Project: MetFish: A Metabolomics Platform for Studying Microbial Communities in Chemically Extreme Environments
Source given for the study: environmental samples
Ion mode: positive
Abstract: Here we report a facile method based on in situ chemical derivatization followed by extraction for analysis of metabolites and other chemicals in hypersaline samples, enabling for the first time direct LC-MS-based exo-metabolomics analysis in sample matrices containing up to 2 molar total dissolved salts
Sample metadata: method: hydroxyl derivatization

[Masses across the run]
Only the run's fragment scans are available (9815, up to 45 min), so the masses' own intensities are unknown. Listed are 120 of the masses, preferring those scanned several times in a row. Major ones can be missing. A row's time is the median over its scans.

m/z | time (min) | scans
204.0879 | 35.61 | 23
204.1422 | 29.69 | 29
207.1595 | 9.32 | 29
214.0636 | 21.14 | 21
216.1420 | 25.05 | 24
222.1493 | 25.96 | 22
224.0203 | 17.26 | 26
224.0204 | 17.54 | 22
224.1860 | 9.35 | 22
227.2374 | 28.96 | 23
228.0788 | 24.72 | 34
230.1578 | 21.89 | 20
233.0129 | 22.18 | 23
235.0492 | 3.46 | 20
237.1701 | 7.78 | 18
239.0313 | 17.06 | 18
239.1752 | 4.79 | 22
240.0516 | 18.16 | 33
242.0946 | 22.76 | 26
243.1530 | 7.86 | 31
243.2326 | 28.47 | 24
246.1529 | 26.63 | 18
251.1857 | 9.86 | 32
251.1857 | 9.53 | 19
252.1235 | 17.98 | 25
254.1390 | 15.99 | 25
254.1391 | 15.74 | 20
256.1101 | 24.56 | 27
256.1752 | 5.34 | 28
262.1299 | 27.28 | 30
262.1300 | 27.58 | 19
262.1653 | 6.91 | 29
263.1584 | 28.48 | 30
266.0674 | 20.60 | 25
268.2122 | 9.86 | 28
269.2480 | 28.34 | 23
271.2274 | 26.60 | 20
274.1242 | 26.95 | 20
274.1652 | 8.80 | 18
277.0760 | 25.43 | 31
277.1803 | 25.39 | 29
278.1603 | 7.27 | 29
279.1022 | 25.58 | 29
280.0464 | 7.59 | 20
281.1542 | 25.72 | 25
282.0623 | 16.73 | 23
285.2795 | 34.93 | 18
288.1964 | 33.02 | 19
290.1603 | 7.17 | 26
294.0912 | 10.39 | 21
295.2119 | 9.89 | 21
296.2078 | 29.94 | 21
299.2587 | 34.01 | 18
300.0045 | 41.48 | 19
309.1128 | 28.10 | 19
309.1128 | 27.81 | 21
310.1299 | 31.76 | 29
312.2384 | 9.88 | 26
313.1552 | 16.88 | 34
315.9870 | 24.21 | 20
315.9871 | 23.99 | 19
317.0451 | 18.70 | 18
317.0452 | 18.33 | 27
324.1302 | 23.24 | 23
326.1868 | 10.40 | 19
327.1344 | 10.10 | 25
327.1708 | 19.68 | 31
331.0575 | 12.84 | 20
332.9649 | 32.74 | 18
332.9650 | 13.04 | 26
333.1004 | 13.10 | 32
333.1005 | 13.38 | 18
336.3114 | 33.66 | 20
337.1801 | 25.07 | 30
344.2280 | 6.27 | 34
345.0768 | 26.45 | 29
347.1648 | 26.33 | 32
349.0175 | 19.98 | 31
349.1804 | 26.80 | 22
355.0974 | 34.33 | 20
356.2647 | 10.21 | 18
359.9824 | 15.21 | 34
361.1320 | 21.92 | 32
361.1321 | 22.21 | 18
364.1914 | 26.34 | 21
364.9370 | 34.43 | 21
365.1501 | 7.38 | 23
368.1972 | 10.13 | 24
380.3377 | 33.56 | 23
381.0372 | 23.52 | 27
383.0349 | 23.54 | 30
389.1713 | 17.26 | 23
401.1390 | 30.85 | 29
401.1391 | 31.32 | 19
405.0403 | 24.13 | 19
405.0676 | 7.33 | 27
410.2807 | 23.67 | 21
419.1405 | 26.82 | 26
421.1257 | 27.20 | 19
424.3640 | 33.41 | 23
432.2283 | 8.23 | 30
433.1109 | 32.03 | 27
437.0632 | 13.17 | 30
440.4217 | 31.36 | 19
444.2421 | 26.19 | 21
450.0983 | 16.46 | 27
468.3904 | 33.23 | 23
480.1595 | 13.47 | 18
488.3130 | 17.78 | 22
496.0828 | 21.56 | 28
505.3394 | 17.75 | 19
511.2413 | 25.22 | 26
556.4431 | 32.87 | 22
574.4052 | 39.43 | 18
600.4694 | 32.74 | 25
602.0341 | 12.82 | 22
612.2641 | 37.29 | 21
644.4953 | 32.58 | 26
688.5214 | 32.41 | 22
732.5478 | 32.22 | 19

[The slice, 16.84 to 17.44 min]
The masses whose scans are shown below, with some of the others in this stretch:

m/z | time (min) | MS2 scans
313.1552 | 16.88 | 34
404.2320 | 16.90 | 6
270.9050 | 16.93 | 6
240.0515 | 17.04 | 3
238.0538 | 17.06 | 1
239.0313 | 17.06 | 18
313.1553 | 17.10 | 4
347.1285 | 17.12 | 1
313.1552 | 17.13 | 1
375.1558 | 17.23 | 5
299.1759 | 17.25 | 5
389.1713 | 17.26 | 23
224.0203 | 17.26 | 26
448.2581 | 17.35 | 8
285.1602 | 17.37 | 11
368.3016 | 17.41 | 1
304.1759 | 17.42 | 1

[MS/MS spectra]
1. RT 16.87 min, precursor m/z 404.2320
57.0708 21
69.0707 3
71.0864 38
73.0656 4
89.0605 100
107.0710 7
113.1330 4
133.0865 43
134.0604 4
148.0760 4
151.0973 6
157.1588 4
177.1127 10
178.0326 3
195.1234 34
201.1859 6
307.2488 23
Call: Ion C16H38NO8S+, likely [M+NH4]+ of C16H34O8S; structure open. Estimated probability 0.96.
Possible structures for C16H34O8S [M+NH4]+ (probability):
  CCCCCCCCOCCOCCOCCOCCOS(=O)(=O)O (in silico), p=20%
  CCCCC(CC)COCCOCCOCCOCCOS(=O)(=O)O, p=4%
  something else, p=76%
Assigned peaks:
  307.2488 C16H35O5+
  201.1859 C12H25O2+
  195.1234 C8H19O5+
  177.1127 C8H17O4+
  157.1588 C10H21O+
  151.0973 C6H15O4+
  133.0865 C6H13O3+
  107.0710 C4H11O3+
  89.0605 C4H9O2+
  73.0656 C4H9O+
  71.0864 C5H11+
  57.0708 C4H9+

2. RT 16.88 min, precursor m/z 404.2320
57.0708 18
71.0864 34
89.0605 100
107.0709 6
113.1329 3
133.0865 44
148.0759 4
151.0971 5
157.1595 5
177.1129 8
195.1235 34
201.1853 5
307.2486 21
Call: Ion C16H38NO8S+, likely [M+NH4]+ of C16H34O8S; structure open. Estimated probability 0.96. Class: Organic sulfuric acids and derivatives.
Possible structures for C16H34O8S [M+NH4]+ (probability):
  CCCCCCCCOCCOCCOCCOCCOS(=O)(=O)O (in silico), p=20%
  CCCCC(CC)COCCOCCOCCOCCOS(=O)(=O)O, p=4%
  something else, p=76%
Assigned peaks:
  307.2486 C16H35O5+
  201.1853 C12H25O2+
  195.1235 C8H19O5+
  177.1129 C8H17O4+
  157.1595 C10H21O+
  151.0971 C6H15O4+
  133.0865 C6H13O3+
  107.0709 C4H11O3+
  89.0605 C4H9O2+
  71.0864 C5H11+
  57.0708 C4H9+

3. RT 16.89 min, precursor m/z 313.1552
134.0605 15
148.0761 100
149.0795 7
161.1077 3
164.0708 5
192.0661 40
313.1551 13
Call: Ion C18H21N2O3+, likely [M+H]+ of C18H20N2O3; structure open. Estimated probability 1.00.
Possible structures for C18H20N2O3 [M+H]+ (probability):
  COC(=O)c1ccc(N(C)C(=O)c2ccc(N(C)C)cc2)cc1 (in silico), p=10%
  something else, p=90%
Assigned peaks:
  313.1551 precursor
  192.0661 C10H10NO3+
  164.0708 C9H10NO2+
  148.0761 C9H10NO+
  134.0605 C8H8NO+

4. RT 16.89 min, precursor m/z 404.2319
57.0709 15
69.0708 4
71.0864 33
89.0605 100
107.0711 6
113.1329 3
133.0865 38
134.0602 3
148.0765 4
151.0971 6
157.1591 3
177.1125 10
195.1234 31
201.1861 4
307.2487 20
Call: Ion C16H38NO8S+, likely [M+NH4]+ of C16H34O8S; structure open. Estimated probability 0.96.
Possible structures for C16H34O8S [M+NH4]+ (probability):
  CCCCCCCCOCCOCCOCCOCCOS(=O)(=O)O (in silico), p=20%
  CCCCC(CC)COCCOCCOCCOCCOS(=O)(=O)O, p=4%
  something else, p=76%
Assigned peaks:
  307.2487 C16H35O5+
  201.1861 C12H25O2+
  195.1234 C8H19O5+
  177.1125 C8H17O4+
  151.0971 C6H15O4+
  133.0865 C6H13O3+
  107.0711 C4H11O3+
  89.0605 C4H9O2+
  71.0864 C5H11+
  57.0709 C4H9+

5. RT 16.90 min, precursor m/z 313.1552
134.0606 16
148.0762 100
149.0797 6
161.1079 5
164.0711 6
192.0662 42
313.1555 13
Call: Ion C18H21N2O3+, likely [M+H]+ of C18H20N2O3; structure open. Estimated probability 1.00. Class: Benzene and substituted derivatives.
Possible structures for C18H20N2O3 [M+H]+ (probability):
  COC(=O)c1ccc(N(C)C(=O)c2ccc(N(C)C)cc2)cc1 (in silico), p=10%
  something else, p=90%
Assigned peaks:
  313.1555 precursor
  192.0662 C10H10NO3+
  164.0711 C9H10NO2+
  161.1079 C10H13N2+
  148.0762 C9H10NO+
  134.0606 C8H8NO+

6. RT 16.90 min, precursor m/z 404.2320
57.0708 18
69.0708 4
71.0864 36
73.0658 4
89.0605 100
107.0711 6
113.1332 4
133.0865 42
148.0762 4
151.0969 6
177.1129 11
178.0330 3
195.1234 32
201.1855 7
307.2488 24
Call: Ion C16H38NO8S+, likely [M+NH4]+ of C16H34O8S; structure open. Estimated probability 0.96.
Possible structures for C16H34O8S [M+NH4]+ (probability):
  CCCCCCCCOCCOCCOCCOCCOS(=O)(=O)O (in silico), p=20%
  CCCCC(CC)COCCOCCOCCOCCOS(=O)(=O)O, p=4%
  something else, p=76%
Assigned peaks:
  307.2488 C16H35O5+
  201.1855 C12H25O2+
  195.1234 C8H19O5+
  177.1129 C8H17O4+
  151.0969 C6H15O4+
  133.0865 C6H13O3+
  107.0711 C4H11O3+
  89.0605 C4H9O2+
  71.0864 C5H11+
  57.0708 C4H9+

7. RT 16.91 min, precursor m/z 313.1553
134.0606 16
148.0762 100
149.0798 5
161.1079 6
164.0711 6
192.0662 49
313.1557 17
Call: Ion C18H21N2O3+, likely [M+H]+ of C18H20N2O3; structure open. Estimated probability 1.00.
Possible structures for C18H20N2O3 [M+H]+ (probability):
  COC(=O)c1ccc(N(C)C(=O)c2ccc(N(C)C)cc2)cc1 (in silico), p=10%
  something else, p=90%
Assigned peaks:
  313.1557 precursor
  192.0662 C10H10NO3+
  164.0711 C9H10NO2+
  161.1079 C10H13N2+
  148.0762 C9H10NO+
  134.0606 C8H8NO+

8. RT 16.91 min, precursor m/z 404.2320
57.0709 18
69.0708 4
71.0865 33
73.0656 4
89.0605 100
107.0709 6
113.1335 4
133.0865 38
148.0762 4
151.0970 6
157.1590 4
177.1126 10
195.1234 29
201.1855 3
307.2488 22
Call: Ion C16H38NO8S+, likely [M+NH4]+ of C16H34O8S; structure open. Estimated probability 0.96.
Possible structures for C16H34O8S [M+NH4]+ (probability):
  CCCCCCCCOCCOCCOCCOCCOS(=O)(=O)O (in silico), p=20%
  CCCCC(CC)COCCOCCOCCOCCOS(=O)(=O)O, p=4%
  something else, p=76%
Assigned peaks:
  307.2488 C16H35O5+
  195.1234 C8H19O5+
  177.1126 C8H17O4+
  151.0970 C6H15O4+
  133.0865 C6H13O3+
  113.1335 C8H17+
  107.0709 C4H11O3+
  89.0605 C4H9O2+
  71.0865 C5H11+
  57.0709 C4H9+

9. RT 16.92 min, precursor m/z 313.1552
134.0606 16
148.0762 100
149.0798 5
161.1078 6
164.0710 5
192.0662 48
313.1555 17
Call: Ion C18H21N2O3+, likely [M+H]+ of C18H20N2O3; structure open. Estimated probability 1.00.
Possible structures for C18H20N2O3 [M+H]+ (probability):
  COC(=O)c1ccc(N(C)C(=O)c2ccc(N(C)C)cc2)cc1 (in silico), p=10%
  something else, p=90%
Assigned peaks:
  313.1555 precursor
  192.0662 C10H10NO3+
  164.0710 C9H10NO2+
  161.1078 C10H13N2+
  148.0762 C9H10NO+
  134.0606 C8H8NO+

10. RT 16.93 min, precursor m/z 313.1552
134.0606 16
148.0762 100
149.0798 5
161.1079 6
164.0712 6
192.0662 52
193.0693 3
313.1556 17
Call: Ion C18H21N2O3+, likely [M+H]+ of C18H20N2O3; structure open. Estimated probability 1.00.
Possible structures for C18H20N2O3 [M+H]+ (probability):
  COC(=O)c1ccc(N(C)C(=O)c2ccc(N(C)C)cc2)cc1 (in silico), p=10%
  something else, p=90%
Assigned peaks:
  313.1556 precursor
  192.0662 C10H10NO3+
  164.0712 C9H10NO2+
  161.1079 C10H13N2+
  148.0762 C9H10NO+
  134.0606 C8H8NO+

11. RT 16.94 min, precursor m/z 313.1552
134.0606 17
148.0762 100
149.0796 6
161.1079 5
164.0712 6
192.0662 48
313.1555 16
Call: Ion C18H21N2O3+, likely [M+H]+ of C18H20N2O3; structure open. Estimated probability 1.00.
Possible structures for C18H20N2O3 [M+H]+ (probability):
  COC(=O)c1ccc(N(C)C(=O)c2ccc(N(C)C)cc2)cc1 (in silico), p=10%
  something else, p=90%
Assigned peaks:
  313.1555 precursor
  192.0662 C10H10NO3+
  164.0712 C9H10NO2+
  161.1079 C10H13N2+
  148.0762 C9H10NO+
  134.0606 C8H8NO+

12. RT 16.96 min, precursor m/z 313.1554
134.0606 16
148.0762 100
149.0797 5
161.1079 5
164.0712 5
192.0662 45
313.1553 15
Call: Ion C18H21N2O3+, likely [M+H]+ of C18H20N2O3; structure open. Estimated probability 1.00.
Possible structures for C18H20N2O3 [M+H]+ (probability):
  COC(=O)c1ccc(N(C)C(=O)c2ccc(N(C)C)cc2)cc1 (in silico), p=10%
  something else, p=90%
Assigned peaks:
  313.1553 precursor
  192.0662 C10H10NO3+
  164.0712 C9H10NO2+
  161.1079 C10H13N2+
  148.0762 C9H10NO+
  134.0606 C8H8NO+

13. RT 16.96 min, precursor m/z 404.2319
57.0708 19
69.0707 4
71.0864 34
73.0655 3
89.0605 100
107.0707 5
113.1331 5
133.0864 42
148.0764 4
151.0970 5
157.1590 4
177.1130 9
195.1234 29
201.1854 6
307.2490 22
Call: Ion C16H38NO8S+, likely [M+NH4]+ of C16H34O8S; structure open. Estimated probability 0.96. Class: Organic sulfuric acids and derivatives.
Possible structures for C16H34O8S [M+NH4]+ (probability):
  CCCCCCCCOCCOCCOCCOCCOS(=O)(=O)O (in silico), p=20%
  CCCCC(CC)COCCOCCOCCOCCOS(=O)(=O)O, p=4%
  something else, p=76%
Assigned peaks:
  307.2490 C16H35O5+
  201.1854 C12H25O2+
  195.1234 C8H19O5+
  177.1130 C8H17O4+
  151.0970 C6H15O4+
  133.0864 C6H13O3+
  113.1331 C8H17+
  107.0707 C4H11O3+
  89.0605 C4H9O2+
  71.0864 C5H11+
  57.0708 C4H9+

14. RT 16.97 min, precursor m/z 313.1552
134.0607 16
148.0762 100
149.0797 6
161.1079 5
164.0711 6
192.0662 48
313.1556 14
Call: Ion C18H21N2O3+, likely [M+H]+ of C18H20N2O3; structure open. Estimated probability 1.00.
Possible structures for C18H20N2O3 [M+H]+ (probability):
  COC(=O)c1ccc(N(C)C(=O)c2ccc(N(C)C)cc2)cc1 (in silico), p=10%
  something else, p=90%
Assigned peaks:
  313.1556 precursor
  192.0662 C10H10NO3+
  164.0711 C9H10NO2+
  161.1079 C10H13N2+
  148.0762 C9H10NO+
  134.0607 C8H8NO+

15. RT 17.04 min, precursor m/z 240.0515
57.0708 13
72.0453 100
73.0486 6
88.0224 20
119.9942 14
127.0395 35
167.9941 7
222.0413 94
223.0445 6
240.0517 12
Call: Ion C11H14NOS2+, likely [M+H]+ of C11H13NOS2; structure open. This spectrum alone may not be enough to confirm it. Estimated probability 0.70.
Possible structures for C11H13NOS2 [M+H]+ (probability):
  3-(1,3-benzothiazol-2-ylsulfanyl)butan-2-ol, CC(O)C(C)Sc1nc2ccccc2s1, p=16%
  1-(1,3-benzothiazol-2-ylsulfanyl)butan-2-ol, CCC(O)CSc1nc2ccccc2s1, p=12%
  4-(1,3-benzothiazol-2-ylsulfanyl)butan-2-ol, CC(O)CCSc1nc2ccccc2s1, p=4%
  something else, p=68%
Assigned peaks:
  240.0517 precursor
  222.0413 C11H12NS2+
  167.9941 C7H6NS2+
  119.9942 C3H6NS2+
  88.0224 C3H6NS+
  72.0453 C3H6NO+
  57.0708 C4H9+

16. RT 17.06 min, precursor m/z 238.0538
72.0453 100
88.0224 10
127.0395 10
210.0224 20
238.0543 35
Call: Formula only (level 4): C11H11NO3S, [M+H]+.
Assigned peaks:
  238.0543 precursor
  210.0224 C9H8NO3S+
  127.0395 C6H7O3+
  88.0224 C3H6NS+
  72.0453 C3H6NO+

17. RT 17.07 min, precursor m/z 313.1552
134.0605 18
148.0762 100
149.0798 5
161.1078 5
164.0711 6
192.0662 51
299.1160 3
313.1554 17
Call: Ion C18H21N2O3+, likely [M+H]+ of C18H20N2O3; structure open. Estimated probability 1.00. Class: Benzene and substituted derivatives.
Possible structures for C18H20N2O3 [M+H]+ (probability):
  COC(=O)c1ccc(N(C)C(=O)c2ccc(N(C)C)cc2)cc1 (in silico), p=10%
  something else, p=90%
Assigned peaks:
  313.1554 precursor
  192.0662 C10H10NO3+
  164.0711 C9H10NO2+
  161.1078 C10H13N2+
  148.0762 C9H10NO+
  134.0605 C8H8NO+

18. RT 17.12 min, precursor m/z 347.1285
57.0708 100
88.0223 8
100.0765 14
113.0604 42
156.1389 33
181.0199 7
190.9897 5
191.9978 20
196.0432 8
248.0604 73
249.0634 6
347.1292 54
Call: Low-mass fragments fit 113.0604 C6H9O2+, 100.0765 C5H10NO+, 57.0708 C4H9+. Candidate ion formulas, none certain: C14H23N2O6S+, score 0.13.

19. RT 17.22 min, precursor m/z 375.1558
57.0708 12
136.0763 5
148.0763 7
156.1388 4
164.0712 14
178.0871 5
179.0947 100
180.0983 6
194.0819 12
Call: Candidate ion formulas, none certain: C19H23N2O6+, score 0.90. Top candidate: [M+H]+ of C19H22N2O6. Under C19H23N2O6+: assigned product ions: 194.0819 C10H12NO3+, 178.0871 C10H12NO2+, 164.0712 C9H10NO2+, 148.0763 C9H10NO+, 136.0763 C8H10NO+, 57.0708 C4H9+.

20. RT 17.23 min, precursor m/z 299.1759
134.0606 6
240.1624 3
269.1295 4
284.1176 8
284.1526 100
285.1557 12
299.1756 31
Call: Ion formula probably C18H23N2O2+. Estimated probability 0.82.
Assigned peaks:
  299.1756 precursor
  284.1526 C17H20N2O2+•
  269.1295 C16H17N2O2+
  134.0606 C8H8NO+

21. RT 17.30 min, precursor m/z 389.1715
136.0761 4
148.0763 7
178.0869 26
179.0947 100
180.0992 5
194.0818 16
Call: C20H25N2O6+ fits the precursor's mass; [M+H]+ of C20H24N2O6. Structure not assigned.
Assigned peaks:
  194.0818 C10H12NO3+
  179.0947 C10H13NO2+•
  178.0869 C10H12NO2+
  148.0763 C9H10NO+
  136.0761 C8H10NO+

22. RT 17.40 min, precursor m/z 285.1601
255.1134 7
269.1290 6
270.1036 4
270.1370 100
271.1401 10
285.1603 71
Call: Ion C17H21N2O2+, likely [M+H]+ of C17H20N2O2; structure open. A better scan would help confirm this. Estimated probability 0.71.
Assigned peaks:
  285.1603 precursor
  270.1370 C16H18N2O2+•
  255.1134 C15H15N2O2+

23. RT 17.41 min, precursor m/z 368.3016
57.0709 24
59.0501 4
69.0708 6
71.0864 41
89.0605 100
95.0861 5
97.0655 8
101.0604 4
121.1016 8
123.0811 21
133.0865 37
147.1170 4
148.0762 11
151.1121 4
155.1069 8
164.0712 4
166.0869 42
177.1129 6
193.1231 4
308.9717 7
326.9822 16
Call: Ion C18H42NO6+, likely [M+NH4]+ of C18H38O6; structure open. Estimated probability 0.97.
Possible structures for C18H38O6 [M+NH4]+ (probability):
  3,6,9,12,15-Pentaoxatricosan-1-ol, CCCCCCCCOCCOCCOCCOCCOCCO, p=22%
  CCC(C)CCCCOCCOCCOCCOCCOCCO, p=12%
  something else, p=66%
Assigned peaks:
  193.1231 C12H17O2+
  177.1129 C8H17O4+
  155.1069 C9H15O2+
  147.1170 C11H15+
  133.0865 C6H13O3+
  123.0811 C8H11O+
  121.1016 C9H13+
  101.0604 C5H9O2+
  97.0655 C6H9O+
  95.0861 C7H11+
  89.0605 C4H9O2+
  71.0864 C5H11+
  69.0708 C5H9+
  59.0501 C3H7O+
  57.0709 C4H9+

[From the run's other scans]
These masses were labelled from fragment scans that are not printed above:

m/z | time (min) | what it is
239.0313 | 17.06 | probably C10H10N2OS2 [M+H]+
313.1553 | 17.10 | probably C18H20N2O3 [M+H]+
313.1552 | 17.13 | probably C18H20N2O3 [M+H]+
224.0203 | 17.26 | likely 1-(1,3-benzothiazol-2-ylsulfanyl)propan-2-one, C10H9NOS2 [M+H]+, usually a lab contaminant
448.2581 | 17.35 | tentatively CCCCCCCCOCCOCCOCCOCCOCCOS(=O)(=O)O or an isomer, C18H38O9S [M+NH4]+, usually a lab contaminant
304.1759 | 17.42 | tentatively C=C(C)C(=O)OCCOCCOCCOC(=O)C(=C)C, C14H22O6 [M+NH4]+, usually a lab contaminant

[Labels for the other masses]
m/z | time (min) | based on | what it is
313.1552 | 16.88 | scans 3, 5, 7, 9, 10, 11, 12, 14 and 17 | probably C18H20N2O3 [M+H]+
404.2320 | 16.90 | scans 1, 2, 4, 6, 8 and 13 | probably C16H34O8S [M+NH4]+
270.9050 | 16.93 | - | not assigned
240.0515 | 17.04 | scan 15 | probably C11H13NOS2 [M+H]+
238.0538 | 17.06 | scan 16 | probably C11H11NO3S [M+H]+
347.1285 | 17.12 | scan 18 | not assigned
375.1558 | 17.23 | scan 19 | not assigned
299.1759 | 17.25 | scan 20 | tentatively C18H23N2O2+
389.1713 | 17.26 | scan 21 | probably C20H24N2O6 [M+H]+
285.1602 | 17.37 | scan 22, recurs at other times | probably C17H20N2O2 [M+H]+ (perhaps background, or a peak's tail)
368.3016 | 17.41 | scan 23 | probably C18H38O6 [M+NH4]+